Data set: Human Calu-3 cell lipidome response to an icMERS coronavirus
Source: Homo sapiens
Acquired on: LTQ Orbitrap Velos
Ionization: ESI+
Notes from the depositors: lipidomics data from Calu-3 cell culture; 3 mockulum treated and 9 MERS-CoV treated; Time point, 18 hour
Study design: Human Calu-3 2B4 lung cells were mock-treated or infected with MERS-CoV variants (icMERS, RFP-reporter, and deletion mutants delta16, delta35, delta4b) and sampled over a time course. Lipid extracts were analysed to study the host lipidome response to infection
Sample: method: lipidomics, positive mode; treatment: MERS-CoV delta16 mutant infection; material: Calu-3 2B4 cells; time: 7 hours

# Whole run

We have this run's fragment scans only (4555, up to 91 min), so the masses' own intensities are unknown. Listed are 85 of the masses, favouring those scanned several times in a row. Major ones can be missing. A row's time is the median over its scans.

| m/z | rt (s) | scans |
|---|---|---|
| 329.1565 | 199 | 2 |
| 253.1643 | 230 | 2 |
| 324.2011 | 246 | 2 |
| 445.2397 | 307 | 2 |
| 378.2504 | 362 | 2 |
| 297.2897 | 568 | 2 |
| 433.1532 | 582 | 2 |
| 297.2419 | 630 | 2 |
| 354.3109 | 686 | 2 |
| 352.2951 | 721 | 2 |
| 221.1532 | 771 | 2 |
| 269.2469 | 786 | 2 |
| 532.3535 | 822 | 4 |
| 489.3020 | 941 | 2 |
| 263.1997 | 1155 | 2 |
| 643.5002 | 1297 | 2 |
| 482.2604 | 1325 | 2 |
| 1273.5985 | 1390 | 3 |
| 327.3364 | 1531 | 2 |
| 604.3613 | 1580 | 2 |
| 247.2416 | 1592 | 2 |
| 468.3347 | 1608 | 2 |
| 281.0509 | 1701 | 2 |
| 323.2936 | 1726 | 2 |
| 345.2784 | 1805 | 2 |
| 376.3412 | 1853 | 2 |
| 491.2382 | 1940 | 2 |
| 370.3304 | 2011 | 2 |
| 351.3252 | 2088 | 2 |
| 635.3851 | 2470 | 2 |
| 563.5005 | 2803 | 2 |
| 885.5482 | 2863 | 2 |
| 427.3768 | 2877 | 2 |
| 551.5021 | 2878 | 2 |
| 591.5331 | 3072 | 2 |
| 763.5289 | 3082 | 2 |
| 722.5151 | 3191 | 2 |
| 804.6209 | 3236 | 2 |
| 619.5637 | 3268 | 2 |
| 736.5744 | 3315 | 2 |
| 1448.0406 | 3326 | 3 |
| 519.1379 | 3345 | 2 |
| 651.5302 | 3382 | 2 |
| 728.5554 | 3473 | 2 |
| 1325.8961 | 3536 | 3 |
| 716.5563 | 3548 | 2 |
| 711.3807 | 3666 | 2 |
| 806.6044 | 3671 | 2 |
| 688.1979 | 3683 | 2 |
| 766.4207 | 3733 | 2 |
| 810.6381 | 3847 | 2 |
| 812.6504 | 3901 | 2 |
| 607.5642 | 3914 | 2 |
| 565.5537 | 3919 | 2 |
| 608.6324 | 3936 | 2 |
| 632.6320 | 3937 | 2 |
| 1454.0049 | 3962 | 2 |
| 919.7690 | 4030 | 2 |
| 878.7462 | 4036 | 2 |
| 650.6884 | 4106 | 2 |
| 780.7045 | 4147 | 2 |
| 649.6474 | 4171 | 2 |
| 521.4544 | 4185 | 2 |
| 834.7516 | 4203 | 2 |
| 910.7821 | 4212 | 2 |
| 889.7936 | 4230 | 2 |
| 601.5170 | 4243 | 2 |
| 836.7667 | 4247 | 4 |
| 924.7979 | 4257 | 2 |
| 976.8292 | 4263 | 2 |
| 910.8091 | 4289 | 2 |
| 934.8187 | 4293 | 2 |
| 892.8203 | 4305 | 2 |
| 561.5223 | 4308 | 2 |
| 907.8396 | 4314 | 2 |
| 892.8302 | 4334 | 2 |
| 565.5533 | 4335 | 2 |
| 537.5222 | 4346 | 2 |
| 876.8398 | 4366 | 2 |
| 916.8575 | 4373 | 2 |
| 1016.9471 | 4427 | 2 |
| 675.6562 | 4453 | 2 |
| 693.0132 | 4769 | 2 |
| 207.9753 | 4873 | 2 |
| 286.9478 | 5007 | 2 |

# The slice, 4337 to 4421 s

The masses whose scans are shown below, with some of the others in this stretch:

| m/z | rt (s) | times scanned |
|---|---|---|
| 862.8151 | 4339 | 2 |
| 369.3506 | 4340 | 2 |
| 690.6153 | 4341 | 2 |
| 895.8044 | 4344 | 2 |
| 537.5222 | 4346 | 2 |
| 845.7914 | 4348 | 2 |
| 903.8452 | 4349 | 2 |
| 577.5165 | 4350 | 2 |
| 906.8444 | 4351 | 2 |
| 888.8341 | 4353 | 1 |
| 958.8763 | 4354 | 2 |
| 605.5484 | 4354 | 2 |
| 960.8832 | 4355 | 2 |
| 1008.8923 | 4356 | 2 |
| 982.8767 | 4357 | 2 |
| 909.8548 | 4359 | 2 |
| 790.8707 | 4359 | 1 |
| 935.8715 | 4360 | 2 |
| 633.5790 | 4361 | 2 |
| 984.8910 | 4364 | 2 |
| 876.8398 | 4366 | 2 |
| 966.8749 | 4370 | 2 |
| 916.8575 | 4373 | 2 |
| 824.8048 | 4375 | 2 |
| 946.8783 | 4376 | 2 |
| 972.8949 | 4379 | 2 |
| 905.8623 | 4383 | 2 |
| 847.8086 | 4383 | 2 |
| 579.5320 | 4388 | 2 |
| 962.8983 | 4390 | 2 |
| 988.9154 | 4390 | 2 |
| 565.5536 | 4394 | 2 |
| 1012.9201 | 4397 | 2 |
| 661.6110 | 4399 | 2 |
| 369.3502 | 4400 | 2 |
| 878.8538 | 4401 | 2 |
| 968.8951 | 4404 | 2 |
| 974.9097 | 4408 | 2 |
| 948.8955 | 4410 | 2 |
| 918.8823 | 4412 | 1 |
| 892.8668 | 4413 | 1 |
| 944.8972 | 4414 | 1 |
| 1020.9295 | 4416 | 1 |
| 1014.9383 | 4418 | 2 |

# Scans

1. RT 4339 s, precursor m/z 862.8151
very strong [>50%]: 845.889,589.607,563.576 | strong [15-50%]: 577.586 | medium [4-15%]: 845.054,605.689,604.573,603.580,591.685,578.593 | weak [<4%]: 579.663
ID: Best ion formula, uncertain: C55H108NO5+. A better scan would help confirm this.

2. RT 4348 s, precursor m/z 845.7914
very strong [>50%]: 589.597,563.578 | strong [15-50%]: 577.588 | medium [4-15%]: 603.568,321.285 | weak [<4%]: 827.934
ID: Best ion formula, uncertain: C55H105O5+. A better scan would help confirm this.

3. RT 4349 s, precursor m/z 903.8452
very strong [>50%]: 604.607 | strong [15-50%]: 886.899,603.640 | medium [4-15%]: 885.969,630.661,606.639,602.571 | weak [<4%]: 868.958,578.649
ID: Best ion formula, uncertain: C57H111N2O5+. This ion alone may not settle the call.

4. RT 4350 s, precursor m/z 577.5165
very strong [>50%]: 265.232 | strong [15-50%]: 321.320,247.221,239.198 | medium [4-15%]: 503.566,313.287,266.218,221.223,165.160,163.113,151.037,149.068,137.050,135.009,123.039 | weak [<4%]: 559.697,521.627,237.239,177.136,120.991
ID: Composition C37H69O4+; not identified further. A better scan would help confirm this.

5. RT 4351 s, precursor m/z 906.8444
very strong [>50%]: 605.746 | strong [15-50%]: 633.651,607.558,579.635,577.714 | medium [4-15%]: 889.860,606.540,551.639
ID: Best ion formula, uncertain: C57H112NO6+.

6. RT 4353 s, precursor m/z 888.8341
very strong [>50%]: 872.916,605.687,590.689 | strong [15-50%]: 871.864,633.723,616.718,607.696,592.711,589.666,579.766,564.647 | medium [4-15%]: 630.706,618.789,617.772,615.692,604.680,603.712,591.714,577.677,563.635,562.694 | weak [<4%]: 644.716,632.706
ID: Best ion formula, uncertain: C57H110NO5+. A better scan would help confirm this.

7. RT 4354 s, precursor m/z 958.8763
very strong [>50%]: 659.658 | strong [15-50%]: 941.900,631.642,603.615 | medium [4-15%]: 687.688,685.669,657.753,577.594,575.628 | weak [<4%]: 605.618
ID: Best ion formula, uncertain: C61H116NO6+. A better scan would help confirm this. (p = 0.74).
Peak formulas, by exact mass: 577.594 C39H77O2+; 631.642 C43H83O2+; 685.669 C43H89O5+

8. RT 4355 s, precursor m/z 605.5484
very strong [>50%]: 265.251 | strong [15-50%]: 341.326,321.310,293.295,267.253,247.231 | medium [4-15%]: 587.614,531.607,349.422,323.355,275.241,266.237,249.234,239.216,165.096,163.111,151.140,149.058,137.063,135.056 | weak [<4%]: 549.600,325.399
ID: Best ion formula, uncertain: C39H73O4+.

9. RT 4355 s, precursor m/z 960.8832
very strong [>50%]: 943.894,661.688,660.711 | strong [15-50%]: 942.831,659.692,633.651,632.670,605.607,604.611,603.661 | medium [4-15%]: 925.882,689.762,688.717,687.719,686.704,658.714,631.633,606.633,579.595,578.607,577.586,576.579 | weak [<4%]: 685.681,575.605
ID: Best ion formula, uncertain: C61H116NO6+. The selected precursor is its M+2 isotope peak.

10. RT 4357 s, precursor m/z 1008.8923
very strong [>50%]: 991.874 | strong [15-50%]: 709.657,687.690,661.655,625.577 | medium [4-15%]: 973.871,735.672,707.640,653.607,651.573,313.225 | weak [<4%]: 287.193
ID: Best ion formula, uncertain: C65H118NO6+. A better scan would help confirm this. (p = 0.85).
Peak formulas, by exact mass: 625.577 C39H77O5+; 651.573 C44H75O3+; 653.607 C41H81O5+; 661.655 C47H83N+•; 991.874 C65H115O6+ (loss of NH3)

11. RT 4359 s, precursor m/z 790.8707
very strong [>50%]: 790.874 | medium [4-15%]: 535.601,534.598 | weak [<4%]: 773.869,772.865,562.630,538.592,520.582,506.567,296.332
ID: Tentatively N,N-dioctadecyloctadecan-1-amine oxide, CCCCCCCCCCCCCCCCCC[N+]([O-])(CCCCCCCCCCCCCCCCCC)CCCCCCCCCCCCCCCCCC or a related isomer (C54H111NO, [M+H]+). (p = 0.60).
Peak formulas, by exact mass: 296.332 C20H42N+; 506.567 C35H72N+; 520.582 C36H74N+; 534.598 C37H76N+; 538.592 C36H76NO+; 562.630 C39H80N+; 772.865 C54H110N+ (loss of H2O); 790.874 precursor

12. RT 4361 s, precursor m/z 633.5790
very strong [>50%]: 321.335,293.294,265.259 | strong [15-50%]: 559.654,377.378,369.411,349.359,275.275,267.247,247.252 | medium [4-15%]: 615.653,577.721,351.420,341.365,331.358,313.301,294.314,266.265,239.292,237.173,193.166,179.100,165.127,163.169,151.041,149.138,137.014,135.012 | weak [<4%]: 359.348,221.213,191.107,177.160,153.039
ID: Best ion formula, uncertain: C41H77O4+.

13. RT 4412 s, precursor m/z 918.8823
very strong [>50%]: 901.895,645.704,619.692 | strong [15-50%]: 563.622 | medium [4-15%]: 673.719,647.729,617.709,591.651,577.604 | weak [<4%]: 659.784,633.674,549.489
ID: Best ion formula, uncertain: C59H116NO5+. A better scan would help confirm this.

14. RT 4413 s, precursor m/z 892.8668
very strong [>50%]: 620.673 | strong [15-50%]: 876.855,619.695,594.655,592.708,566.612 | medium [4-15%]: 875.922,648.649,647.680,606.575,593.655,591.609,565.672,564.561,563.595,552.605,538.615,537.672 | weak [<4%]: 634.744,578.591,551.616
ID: Best ion formula, uncertain: C57H114NO5+. (p = 0.80).
Peak formulas, by exact mass: 591.609 C40H79O2+; 594.655 C40H84NO+; 620.673 C42H86NO+

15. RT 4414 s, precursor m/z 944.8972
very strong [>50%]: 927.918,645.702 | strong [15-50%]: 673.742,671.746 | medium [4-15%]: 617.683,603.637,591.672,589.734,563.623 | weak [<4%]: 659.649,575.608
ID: Best ion formula, uncertain: C61H118NO5+. A better scan would help confirm this.

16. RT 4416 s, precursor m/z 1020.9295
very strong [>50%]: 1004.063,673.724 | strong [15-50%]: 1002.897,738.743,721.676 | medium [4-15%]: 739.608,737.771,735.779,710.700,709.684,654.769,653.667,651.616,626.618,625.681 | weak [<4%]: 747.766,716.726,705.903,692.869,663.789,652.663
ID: Best ion formula, uncertain: C67H122NO5+. A better scan would help confirm this.

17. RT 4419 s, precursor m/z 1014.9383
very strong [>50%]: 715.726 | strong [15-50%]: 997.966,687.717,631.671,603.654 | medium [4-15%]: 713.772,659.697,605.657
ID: Best ion formula, uncertain: C65H124NO6+. A better scan would help confirm this.

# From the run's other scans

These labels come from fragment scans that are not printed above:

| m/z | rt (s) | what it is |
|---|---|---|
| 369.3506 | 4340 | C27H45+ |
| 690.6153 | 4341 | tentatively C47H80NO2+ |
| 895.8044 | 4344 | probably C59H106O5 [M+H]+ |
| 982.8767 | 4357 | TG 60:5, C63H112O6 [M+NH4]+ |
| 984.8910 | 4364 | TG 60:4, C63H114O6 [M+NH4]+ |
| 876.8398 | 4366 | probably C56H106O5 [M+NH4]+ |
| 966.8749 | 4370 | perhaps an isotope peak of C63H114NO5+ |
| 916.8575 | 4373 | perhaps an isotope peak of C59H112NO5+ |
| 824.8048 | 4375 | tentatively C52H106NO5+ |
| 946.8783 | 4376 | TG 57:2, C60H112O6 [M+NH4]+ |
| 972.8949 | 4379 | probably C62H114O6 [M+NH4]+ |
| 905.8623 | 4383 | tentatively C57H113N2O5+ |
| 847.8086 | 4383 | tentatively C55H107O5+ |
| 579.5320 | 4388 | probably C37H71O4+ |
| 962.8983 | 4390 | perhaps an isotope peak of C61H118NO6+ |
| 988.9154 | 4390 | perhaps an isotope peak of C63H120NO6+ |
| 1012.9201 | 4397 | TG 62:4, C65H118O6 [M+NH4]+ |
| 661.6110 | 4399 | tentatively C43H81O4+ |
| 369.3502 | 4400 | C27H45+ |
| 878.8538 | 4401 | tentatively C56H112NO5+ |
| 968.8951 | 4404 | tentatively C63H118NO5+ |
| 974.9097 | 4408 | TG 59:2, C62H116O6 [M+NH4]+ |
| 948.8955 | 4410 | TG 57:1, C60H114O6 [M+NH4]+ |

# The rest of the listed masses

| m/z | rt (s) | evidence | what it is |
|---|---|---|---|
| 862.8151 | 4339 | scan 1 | tentatively C55H108NO5+ |
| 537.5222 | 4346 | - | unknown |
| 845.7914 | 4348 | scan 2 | tentatively C55H105O5+ |
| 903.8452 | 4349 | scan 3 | tentatively C57H111N2O5+ |
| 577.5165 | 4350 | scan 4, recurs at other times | probably C37H69O4+ (perhaps background, or a peak's tail) |
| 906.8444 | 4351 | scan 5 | tentatively C57H112NO6+ |
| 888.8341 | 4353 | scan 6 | tentatively C57H110NO5+ |
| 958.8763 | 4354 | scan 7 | tentatively C61H116NO6+ |
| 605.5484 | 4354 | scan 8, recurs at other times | tentatively C39H73O4+ (perhaps background, or a peak's tail) |
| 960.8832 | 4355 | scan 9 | perhaps an isotope peak of C61H116NO6+ |
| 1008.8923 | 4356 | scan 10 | tentatively C65H118NO6+ |
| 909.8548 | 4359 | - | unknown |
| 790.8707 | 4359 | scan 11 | tentatively N,N-dioctadecyloctadecan-1-amine oxide or an isomer, C54H111NO [M+H]+, usually a lab contaminant |
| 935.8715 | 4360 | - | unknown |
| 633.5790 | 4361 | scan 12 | tentatively C41H77O4+ |
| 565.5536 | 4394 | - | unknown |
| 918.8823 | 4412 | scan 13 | tentatively C59H116NO5+ |
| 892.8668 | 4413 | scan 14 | tentatively C57H114NO5+ |
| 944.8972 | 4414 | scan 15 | tentatively C61H118NO5+ |
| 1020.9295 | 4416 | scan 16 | tentatively C67H122NO5+ |
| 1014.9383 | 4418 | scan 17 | tentatively C65H124NO6+ |